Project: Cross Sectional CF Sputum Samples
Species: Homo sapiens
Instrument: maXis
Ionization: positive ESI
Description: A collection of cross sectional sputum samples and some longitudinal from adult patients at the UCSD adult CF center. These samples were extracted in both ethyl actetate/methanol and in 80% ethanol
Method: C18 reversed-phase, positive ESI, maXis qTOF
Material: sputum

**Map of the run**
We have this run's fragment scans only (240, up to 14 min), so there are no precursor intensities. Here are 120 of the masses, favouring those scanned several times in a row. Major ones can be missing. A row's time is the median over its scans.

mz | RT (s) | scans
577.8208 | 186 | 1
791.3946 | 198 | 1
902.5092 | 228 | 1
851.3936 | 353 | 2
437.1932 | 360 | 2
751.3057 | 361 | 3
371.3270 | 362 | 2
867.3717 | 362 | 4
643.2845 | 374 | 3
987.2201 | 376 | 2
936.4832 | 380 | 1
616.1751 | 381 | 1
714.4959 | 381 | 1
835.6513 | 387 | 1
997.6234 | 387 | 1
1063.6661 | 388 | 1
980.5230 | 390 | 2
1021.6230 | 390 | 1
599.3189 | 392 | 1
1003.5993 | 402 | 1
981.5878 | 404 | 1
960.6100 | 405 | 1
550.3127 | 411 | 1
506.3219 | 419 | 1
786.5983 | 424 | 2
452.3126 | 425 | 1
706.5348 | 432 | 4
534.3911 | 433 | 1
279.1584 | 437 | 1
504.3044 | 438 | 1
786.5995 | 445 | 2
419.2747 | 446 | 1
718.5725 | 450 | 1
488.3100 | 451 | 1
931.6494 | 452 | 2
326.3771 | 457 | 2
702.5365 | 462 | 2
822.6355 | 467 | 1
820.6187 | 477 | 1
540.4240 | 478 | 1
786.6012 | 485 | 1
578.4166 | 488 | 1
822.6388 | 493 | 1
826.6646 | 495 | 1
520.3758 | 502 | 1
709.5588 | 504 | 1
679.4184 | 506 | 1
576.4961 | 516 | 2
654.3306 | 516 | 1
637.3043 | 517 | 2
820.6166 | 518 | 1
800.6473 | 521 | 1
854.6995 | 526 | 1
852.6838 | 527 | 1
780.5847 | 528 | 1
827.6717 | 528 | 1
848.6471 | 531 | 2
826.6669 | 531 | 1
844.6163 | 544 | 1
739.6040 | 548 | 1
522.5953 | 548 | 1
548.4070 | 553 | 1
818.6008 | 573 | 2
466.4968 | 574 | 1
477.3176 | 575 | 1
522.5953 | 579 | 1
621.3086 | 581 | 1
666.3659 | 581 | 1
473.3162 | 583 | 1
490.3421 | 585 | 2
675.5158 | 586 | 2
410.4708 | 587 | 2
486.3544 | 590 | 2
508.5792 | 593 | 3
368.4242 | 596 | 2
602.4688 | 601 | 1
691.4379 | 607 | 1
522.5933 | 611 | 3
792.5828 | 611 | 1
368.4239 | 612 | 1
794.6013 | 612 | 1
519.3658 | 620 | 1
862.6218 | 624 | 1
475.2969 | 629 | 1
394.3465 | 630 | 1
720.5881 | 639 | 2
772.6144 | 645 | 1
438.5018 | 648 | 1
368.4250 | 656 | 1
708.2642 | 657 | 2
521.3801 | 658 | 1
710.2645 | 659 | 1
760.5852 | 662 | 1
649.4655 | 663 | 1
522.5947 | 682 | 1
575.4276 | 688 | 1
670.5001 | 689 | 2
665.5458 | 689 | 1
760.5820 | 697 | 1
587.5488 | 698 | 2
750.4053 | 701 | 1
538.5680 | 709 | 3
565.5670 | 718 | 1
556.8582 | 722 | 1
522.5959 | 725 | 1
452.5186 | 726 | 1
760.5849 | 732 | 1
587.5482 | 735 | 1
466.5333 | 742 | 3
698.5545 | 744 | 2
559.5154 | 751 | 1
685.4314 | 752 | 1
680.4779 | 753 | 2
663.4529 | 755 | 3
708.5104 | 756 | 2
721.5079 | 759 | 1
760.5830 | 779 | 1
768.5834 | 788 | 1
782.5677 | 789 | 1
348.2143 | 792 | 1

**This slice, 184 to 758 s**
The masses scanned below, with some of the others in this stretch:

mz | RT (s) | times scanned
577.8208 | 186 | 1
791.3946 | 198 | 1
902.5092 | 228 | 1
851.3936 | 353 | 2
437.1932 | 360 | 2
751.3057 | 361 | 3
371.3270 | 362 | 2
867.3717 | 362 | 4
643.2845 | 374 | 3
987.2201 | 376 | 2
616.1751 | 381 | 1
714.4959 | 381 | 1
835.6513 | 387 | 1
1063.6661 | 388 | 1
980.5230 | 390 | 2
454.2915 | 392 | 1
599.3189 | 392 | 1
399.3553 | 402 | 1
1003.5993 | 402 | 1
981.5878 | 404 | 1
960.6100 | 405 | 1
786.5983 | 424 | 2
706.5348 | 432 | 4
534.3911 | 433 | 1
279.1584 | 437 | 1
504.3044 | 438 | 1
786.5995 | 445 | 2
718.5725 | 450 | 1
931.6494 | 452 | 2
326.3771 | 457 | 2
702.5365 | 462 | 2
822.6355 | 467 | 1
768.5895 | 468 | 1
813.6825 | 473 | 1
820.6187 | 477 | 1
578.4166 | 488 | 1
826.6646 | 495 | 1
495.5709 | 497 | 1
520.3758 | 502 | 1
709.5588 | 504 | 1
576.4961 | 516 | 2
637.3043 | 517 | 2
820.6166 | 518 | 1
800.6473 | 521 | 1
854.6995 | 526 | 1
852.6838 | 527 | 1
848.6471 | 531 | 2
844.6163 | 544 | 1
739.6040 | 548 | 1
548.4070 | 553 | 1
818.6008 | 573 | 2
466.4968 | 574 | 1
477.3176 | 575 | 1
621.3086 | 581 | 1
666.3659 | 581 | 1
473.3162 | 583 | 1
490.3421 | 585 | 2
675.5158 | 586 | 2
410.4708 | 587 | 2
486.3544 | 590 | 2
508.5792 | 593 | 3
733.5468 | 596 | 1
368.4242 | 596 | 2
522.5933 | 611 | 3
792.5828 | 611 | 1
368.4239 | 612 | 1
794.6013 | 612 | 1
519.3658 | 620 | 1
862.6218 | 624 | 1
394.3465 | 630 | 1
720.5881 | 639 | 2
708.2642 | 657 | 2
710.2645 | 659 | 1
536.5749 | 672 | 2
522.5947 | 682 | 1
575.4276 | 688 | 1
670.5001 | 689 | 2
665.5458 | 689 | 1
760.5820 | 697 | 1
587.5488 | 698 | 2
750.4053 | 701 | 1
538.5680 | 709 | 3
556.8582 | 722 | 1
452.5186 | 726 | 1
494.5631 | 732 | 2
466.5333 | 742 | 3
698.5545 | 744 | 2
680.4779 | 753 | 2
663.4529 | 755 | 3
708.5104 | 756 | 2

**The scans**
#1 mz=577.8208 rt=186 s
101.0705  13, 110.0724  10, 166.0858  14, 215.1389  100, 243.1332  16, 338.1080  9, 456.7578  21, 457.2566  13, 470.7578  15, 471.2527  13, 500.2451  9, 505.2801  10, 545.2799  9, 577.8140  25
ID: Low-mass fragments fit 101.0705 C4H9N2O+.

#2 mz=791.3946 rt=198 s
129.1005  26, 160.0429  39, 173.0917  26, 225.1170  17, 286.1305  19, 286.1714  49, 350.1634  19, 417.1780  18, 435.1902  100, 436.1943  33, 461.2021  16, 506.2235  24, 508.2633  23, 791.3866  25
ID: Low-mass fragments fit 173.0917 C7H13N2O3+.

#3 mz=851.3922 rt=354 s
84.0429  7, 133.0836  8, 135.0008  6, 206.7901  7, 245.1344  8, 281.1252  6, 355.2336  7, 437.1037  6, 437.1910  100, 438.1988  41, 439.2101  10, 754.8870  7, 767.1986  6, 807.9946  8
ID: Best ion formula, uncertain: C48H60NaO12+. A better scan would help confirm this.
Fragment ions:
355.2336 = C16H35O8+
245.1344 = C10H22NaO5+

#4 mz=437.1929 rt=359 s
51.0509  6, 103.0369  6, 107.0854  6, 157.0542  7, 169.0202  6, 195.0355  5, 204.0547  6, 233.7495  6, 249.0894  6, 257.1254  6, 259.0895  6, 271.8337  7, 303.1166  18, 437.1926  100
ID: Best ion formula, uncertain: C24H30NaO6+. A better scan would help confirm this.

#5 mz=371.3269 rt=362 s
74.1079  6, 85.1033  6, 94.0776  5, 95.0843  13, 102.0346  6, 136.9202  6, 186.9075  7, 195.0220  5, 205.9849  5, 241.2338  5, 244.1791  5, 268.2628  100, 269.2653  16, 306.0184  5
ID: Ion formula C21H43N2O3+; adduct and structure open. A better scan would help confirm this.
Fragment ions:
268.2628 = C17H34NO+
102.0346 = C7H4N+

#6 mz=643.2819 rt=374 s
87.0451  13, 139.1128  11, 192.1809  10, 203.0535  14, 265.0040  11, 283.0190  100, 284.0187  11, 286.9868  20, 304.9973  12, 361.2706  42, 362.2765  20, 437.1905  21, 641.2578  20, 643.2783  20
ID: A weak lead: LPI 20:4, C29H49O12P, [M+Na]+. A better scan would help confirm this.
Fragment ions:
643.2783 = precursor
361.2706 = C21H38NaO3+
283.0190 = C6H13NaO9P+
139.1128 = C9H15O+
87.0451 = C4H7O2+

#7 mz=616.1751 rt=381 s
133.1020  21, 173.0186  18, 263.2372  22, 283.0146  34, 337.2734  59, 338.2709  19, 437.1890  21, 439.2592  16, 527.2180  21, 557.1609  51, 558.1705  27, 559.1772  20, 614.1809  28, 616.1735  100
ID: Low-mass fragments fit 133.1020 C10H13+.

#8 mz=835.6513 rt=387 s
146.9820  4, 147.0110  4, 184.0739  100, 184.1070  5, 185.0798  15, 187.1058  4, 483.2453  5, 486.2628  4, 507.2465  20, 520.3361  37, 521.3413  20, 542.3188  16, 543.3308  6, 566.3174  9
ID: A weak lead: PS O-39:1, C45H88NO9P, [M+NH4]+.

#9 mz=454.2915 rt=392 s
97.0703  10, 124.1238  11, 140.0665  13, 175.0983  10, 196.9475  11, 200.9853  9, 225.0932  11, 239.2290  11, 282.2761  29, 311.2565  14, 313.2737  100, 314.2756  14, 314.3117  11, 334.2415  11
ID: [M+H]+ of LPE 16:0, C21H44NO7P (rule-based lipid annotation). The spectrum gives chain length, not branching or attachment site.
Fragment ions:
313.2737 = C19H37O3+
311.2565 = C19H35O3+
175.0983 = C11H13NO+•

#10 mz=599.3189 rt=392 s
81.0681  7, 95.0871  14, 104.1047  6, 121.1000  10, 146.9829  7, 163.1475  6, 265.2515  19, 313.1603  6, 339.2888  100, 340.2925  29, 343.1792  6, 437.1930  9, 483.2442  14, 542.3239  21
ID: Likely the lipid LPI 18:1 (C27H51O12P, [M+H]+).
Fragment ions:
437.1930 = C19H34O9P+
339.2888 = C21H39O3+
313.1603 = C23H21O+
265.2515 = C18H33O+
163.1475 = C12H19+
121.1000 = C9H13+

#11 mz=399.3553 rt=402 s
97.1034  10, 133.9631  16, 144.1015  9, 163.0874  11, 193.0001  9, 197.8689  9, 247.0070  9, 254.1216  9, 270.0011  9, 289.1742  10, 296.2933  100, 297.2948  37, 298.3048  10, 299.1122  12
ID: Tentatively pendecamaine, CCCCCCCCCCCCCCCC(=O)NCCC[N+](C)(C)CC(=O)[O-] or a related isomer (C23H46N2O3, [M+H]+). Likely class: Carboxylic acids and derivatives. A better scan would help confirm this.
Fragment ions:
296.2933 = C19H38NO+
144.1015 = C7H14NO2+

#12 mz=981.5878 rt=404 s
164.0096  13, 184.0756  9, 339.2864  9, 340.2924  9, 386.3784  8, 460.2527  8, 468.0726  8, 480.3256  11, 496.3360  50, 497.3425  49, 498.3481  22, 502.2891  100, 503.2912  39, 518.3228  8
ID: Best ion formula, uncertain: C46H92N2NaO14P2+. This ion alone may not settle the call.
Fragment ions:
386.3784 = C27H48N+
339.2864 = C19H40NaO3+

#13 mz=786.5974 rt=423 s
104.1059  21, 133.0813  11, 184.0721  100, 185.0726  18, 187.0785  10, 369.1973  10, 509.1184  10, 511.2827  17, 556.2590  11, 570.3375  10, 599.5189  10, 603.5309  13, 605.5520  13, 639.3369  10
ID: Lipid: PC 36:2 (C44H84NO8P, [M+H]+). Only the total of carbons and double bonds is known.
Fragment ions:
605.5520 = C39H73O4+
603.5309 = C39H71O4+
599.5189 = C36H72O4P+
104.1059 = C5H14NO+

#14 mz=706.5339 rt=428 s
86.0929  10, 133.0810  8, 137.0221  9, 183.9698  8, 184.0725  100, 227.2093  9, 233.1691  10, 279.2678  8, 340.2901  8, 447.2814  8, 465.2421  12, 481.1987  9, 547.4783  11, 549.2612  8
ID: [M+H]+ of PC 30:0, C38H76NO8P (rule-based lipid annotation). Only the total of carbons and double bonds is known.
Fragment ions:
279.2678 = C19H35O+

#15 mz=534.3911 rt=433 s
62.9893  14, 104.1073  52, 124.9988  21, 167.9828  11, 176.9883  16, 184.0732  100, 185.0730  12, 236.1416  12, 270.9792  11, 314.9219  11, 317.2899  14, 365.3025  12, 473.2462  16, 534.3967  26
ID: Ion formula C28H57NO6P+; adduct and structure open. Likely class: Glycerophospholipids.
Fragment ions:
534.3967 = precursor
365.3025 = C23H41O3+
124.9988 = C2H6O4P+
104.1073 = C5H14NO+

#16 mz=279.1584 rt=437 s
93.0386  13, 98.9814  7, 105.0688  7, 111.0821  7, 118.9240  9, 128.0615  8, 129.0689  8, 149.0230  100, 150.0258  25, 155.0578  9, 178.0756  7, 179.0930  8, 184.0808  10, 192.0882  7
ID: Ion C16H23O4+, likely [M+H]+ of C16H22O4; structure open. Likely class: Benzene and substituted derivatives.
Fragment ions:
149.0230 = C8H5O3+
129.0689 = C10H9+
105.0688 = C8H9+
Ranked candidates for C16H22O4 [M+H]+:
Dibutyl phthalate, CCCCOC(=O)c1ccccc1C(=O)OCCCC: 0.18
2-O-butan-2-yl 1-O-butyl benzene-1,2-dicarboxylate, CCCCOC(=O)c1ccccc1C(=O)OC(C)CC: 0.06
Octyl hydrogen phthalate, CCCCCCCCOC(=O)c1ccccc1C(=O)O: 0.04
Diisobutyl phthalate, CC(C)COC(=O)c1ccccc1C(=O)OCC(C)C: 0.03
none of these: 0.69

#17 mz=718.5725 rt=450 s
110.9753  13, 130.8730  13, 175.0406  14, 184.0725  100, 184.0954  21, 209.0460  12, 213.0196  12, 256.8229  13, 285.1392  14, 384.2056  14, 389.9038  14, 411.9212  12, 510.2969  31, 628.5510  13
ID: Level 3: PC O-32:1 | C40H80NO7P | [M+H]+.

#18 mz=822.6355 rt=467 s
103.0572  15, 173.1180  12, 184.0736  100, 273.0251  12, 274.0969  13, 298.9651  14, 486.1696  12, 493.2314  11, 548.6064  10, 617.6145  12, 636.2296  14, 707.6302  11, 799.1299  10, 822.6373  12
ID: [M+H]+ of PC O-40:5, C48H88NO7P (rule-based lipid annotation).
Fragment ions:
822.6373 = precursor
173.1180 = C9H17O3+

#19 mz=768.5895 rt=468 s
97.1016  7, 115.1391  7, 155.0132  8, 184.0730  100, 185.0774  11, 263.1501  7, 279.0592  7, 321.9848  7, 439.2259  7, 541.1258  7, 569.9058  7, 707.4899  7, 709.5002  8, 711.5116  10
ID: Lipid: PC O-36:4 (C44H82NO7P, [M+H]+). Sum composition; the individual chains are not resolved.
Fragment ions:
97.1016 = C7H13+

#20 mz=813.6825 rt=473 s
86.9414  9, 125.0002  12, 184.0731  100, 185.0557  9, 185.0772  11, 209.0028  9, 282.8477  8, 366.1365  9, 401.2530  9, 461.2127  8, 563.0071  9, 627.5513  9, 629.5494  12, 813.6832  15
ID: Level 3: SM 42:2;O2 | C47H93N2O6P | [M+H]+.
Fragment ions:
813.6832 = precursor
125.0002 = C2H6O4P+

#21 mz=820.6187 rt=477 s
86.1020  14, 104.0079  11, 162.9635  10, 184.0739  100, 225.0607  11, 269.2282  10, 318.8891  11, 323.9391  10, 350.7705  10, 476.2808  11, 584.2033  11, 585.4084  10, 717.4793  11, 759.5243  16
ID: Level 3: PC O-40:6 | C48H86NO7P | [M+H]+. Sum composition; the individual chains are not resolved.
Fragment ions:
269.2282 = C20H29+

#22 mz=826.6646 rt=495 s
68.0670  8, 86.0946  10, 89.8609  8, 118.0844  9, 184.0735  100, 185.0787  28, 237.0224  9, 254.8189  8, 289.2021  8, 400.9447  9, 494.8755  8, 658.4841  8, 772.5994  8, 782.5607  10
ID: [M+H]+ of PC O-40:3, C48H92NO7P (rule-based lipid annotation).
Fragment ions:
658.4841 = C36H69NO7P+

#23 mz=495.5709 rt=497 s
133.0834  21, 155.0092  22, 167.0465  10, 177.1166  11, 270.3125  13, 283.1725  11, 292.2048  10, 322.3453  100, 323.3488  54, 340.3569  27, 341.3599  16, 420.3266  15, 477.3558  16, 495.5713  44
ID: No annotation.

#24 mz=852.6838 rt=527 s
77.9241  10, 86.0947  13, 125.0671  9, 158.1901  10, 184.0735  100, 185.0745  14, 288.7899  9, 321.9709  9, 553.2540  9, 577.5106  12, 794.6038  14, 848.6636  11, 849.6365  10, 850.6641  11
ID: Lipid: PC O-42:4 (C50H94NO7P, [M+H]+).
Fragment ions:
794.6038 = C46H85NO7P+ (C4H10 lost)
158.1901 = C10H24N+

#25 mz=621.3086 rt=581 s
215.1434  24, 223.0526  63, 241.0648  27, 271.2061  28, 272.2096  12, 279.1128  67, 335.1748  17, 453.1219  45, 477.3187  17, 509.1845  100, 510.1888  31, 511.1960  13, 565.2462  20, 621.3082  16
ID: Ion C33H51O7P2+, likely [M+H]+ of C33H50O7P2; structure open.
Fragment ions:
621.3082 = precursor
565.2462 = C29H43O7P2+ (C4H8 lost)
509.1845 = C25H35O7P2+
453.1219 = C21H27O7P2+
271.2061 = C19H27O+
215.1434 = C15H19O+
Ranked candidates for C33H50O7P2 [M+H]+:
CC(C)(C)c1ccc(OP2OCC3(CO2)COP(=O)(Oc2ccc(C(C)(C)C)cc2C(C)(C)C)OC3)c(C(C)(C)C)c1: 0.45
none of these: 0.55

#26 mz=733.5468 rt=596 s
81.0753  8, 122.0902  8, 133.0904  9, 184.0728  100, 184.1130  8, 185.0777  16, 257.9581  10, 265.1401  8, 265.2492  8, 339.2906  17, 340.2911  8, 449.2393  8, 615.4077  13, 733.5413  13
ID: Best ion formula, uncertain: C39H78N2O8P+.
Fragment ions:
733.5413 = precursor
449.2393 = C20H38N2O7P+
184.1130 = C13H14N+

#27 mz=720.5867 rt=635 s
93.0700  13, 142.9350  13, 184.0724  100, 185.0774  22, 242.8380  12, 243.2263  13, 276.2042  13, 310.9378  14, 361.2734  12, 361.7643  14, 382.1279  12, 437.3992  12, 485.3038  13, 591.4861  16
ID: Lipid: PC O-32:0 (C40H82NO7P, [M+H]+).
Fragment ions:
591.4861 = C37H68O3P+
437.3992 = C28H53O3+
361.2734 = C23H37O3+
93.0700 = C7H9+

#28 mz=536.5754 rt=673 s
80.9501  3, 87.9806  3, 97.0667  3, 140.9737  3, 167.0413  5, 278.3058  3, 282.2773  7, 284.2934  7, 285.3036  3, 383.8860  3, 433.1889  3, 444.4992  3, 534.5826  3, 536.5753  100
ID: Best ion formula, uncertain: C36H74NO+.

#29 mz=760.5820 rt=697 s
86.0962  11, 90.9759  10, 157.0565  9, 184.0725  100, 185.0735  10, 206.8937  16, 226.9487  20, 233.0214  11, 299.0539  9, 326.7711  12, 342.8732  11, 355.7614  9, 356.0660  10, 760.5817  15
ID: Fragments are those of a phosphatidylcholine. Mass fits PC 34:1, C42H82NO8P, as [M+H]+. Sum composition; the individual chains are not resolved.
Fragment ions:
760.5817 = precursor
233.0214 = C8H10O6P+
86.0962 = C5H12N+

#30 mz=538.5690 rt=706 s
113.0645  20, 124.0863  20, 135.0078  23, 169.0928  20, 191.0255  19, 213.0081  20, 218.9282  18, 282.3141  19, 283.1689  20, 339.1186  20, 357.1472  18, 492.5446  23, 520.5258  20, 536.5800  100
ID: Low-mass fragments fit 124.0863 C6H10N3+.

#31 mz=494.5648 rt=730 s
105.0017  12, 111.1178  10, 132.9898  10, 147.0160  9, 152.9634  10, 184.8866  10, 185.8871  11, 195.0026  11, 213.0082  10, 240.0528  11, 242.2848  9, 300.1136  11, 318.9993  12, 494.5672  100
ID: Best ion formula, uncertain: C34H72N+.

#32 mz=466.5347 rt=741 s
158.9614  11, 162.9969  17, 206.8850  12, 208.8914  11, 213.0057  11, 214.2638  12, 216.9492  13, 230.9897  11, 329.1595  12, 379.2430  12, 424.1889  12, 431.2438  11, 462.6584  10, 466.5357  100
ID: Best ion formula, uncertain: C32H68N+. A better scan would help confirm this. Some main peaks are unassigned, so the spectrum may be mixed.

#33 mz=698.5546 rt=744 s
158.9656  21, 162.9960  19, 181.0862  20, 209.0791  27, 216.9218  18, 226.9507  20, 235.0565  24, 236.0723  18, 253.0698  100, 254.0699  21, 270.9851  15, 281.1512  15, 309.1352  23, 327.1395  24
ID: Best ion formula, uncertain: C40H76NO8+. A better scan would help confirm this. Some main peaks are unassigned, so the spectrum may be mixed.

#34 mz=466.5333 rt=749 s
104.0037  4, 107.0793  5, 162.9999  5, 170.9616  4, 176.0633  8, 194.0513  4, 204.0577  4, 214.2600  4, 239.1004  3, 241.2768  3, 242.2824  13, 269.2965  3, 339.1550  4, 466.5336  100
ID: Best ion formula, uncertain: C32H68N+.

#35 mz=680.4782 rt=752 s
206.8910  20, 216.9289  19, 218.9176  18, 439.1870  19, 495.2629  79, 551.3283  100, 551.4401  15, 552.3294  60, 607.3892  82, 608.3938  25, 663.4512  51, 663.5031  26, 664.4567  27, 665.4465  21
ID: Tentatively Tris(2,4-di-tert-butylphenyl)phosphate, CC(C)(C)c1ccc(OP(=O)(Oc2ccc(C(C)(C)C)cc2C(C)(C)C)Oc2ccc(C(C)(C)C)cc2C(C)(C)C)c(C(C)(C)C)c1 or a related isomer (C42H63O4P, [M+NH4]+).

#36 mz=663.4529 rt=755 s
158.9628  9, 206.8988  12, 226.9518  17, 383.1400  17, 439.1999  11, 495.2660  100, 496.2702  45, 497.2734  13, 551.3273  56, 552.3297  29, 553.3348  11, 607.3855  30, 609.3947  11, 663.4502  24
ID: Elutes with scan 35, and together they fit one molecule, C42H63O4P, as [M+NH4]+ there and [M+H]+ here. [M+H]+ of C42H63O4P, probably Tris(2,4-di-tert-butylphenyl)phosphate, CC(C)(C)c1ccc(OP(=O)(Oc2ccc(C(C)(C)C)cc2C(C)(C)C)Oc2ccc(C(C)(C)C)cc2C(C)(C)C)c(C(C)(C)C)c1. Likely class: Organic phosphoric acids and derivatives.
Fragment ions:
663.4502 = precursor
551.3273 = C34H48O4P+
495.2660 = C30H40O4P+
383.1400 = C22H24O4P+
Ranked candidates for C42H63O4P [M+H]+:
Tris(2,4-di-tert-butylphenyl)phosphate, CC(C)(C)c1ccc(OP(=O)(Oc2ccc(C(C)(C)C)cc2C(C)(C)C)Oc2ccc(C(C)(C)C)cc2C(C)(C)C)c(C(C)(C)C)c1: 0.78
none of these: 0.22

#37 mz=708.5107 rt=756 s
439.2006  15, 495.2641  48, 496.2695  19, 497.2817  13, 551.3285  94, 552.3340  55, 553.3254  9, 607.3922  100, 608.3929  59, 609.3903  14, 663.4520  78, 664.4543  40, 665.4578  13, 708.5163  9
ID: Candidate ion formulas, none certain: C37H76NO7P2+ 0.10. Mass differences fit C2H7N to 663.4520.

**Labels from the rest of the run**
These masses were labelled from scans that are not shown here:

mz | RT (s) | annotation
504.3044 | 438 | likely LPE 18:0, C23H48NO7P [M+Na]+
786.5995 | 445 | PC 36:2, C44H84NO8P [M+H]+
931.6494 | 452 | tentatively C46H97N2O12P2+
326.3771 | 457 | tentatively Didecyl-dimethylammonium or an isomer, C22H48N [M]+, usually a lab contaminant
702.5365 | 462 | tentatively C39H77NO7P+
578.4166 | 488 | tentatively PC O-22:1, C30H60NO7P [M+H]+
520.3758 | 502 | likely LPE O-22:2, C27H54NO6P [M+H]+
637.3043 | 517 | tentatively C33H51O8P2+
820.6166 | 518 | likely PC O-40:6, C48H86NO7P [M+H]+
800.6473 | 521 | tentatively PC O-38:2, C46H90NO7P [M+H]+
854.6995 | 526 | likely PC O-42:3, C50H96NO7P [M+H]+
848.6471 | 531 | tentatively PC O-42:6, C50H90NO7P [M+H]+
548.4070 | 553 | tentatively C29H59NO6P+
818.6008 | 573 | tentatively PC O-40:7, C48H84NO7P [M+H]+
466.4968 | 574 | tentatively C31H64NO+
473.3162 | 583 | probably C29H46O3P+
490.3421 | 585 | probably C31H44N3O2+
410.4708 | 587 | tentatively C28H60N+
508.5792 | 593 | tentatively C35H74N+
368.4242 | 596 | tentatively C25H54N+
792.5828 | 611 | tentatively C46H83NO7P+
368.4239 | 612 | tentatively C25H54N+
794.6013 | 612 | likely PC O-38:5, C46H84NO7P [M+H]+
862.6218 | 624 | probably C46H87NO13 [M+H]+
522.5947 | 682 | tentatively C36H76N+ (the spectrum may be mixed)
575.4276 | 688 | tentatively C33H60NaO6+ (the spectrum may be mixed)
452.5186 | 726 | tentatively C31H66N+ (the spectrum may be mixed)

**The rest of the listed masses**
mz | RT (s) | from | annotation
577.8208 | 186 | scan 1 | unassigned
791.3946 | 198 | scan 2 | unassigned
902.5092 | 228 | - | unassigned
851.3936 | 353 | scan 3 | tentatively C48H60NaO12+
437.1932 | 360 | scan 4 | tentatively C24H30NaO6+
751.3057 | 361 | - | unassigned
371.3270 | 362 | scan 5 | probably C21H43N2O3+
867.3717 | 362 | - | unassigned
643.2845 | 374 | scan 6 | tentatively LPI 20:4, C29H49O12P [M+Na]+
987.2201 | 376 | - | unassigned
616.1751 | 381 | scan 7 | unassigned
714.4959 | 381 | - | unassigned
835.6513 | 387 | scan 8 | tentatively PS O-39:1, C45H88NO9P [M+NH4]+
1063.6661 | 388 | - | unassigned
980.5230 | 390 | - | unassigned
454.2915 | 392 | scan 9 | LPE 16:0, C21H44NO7P [M+H]+
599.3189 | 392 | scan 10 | likely LPI 18:1, C27H51O12P [M+H]+
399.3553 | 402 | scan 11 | tentatively pendecamaine or an isomer, C23H46N2O3 [M+H]+, usually a lab contaminant
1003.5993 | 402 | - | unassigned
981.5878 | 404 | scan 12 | tentatively C46H92N2NaO14P2+
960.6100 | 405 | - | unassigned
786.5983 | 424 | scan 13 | PC 36:2, C44H84NO8P [M+H]+
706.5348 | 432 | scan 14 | PC 30:0, C38H76NO8P [M+H]+
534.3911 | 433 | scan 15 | C28H57NO6P+
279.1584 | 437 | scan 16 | probably C16H22O4 [M+H]+
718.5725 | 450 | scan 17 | PC O-32:1, C40H80NO7P [M+H]+
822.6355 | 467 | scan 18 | PC O-40:5, C48H88NO7P [M+H]+
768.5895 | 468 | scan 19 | PC O-36:4, C44H82NO7P [M+H]+
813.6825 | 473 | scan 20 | SM 42:2;O2, C47H93N2O6P [M+H]+
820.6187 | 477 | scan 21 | PC O-40:6, C48H86NO7P [M+H]+
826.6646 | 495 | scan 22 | PC O-40:3, C48H92NO7P [M+H]+
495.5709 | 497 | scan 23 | unassigned
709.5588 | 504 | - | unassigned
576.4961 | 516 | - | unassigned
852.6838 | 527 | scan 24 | PC O-42:4, C50H94NO7P [M+H]+
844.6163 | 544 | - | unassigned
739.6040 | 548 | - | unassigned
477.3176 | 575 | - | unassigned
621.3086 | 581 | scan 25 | probably C33H50O7P2 [M+H]+
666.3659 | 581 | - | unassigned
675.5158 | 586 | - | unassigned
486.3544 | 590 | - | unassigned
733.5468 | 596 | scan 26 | tentatively C39H78N2O8P+
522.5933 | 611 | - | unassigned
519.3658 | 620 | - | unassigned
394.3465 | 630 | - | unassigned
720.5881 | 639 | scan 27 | PC O-32:0, C40H82NO7P [M+H]+
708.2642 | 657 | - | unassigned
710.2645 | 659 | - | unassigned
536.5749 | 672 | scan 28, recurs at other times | tentatively C36H74NO+ (perhaps background, or a peak's tail)
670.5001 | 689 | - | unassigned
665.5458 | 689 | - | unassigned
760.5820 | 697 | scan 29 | PC 34:1, C42H82NO8P [M+H]+
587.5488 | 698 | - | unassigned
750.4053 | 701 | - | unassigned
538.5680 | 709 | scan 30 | unassigned
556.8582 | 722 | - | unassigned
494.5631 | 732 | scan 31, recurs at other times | tentatively C34H72N+ (perhaps background, or a peak's tail)
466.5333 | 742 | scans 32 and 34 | tentatively C32H68N+ (the spectrum may be mixed)
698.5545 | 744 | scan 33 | tentatively C40H76NO8+ (the spectrum may be mixed)
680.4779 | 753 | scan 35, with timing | probably [M+NH4]+ of the molecule that gives 663.4529 (likely Tris(2,4-di-tert-butylphenyl)phosphate), usually a lab contaminant
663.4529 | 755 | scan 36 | likely Tris(2,4-di-tert-butylphenyl)phosphate, C42H63O4P [M+H]+, usually a lab contaminant
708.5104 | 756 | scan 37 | unassigned

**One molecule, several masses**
- At 755 s, 2 masses probably come from one molecule, likely Tris(2,4-di-tert-butylphenyl)phosphate (C42H63O4P), usually a lab contaminant: 663.4529 [M+H]+ and 680.4779 [M+NH4]+.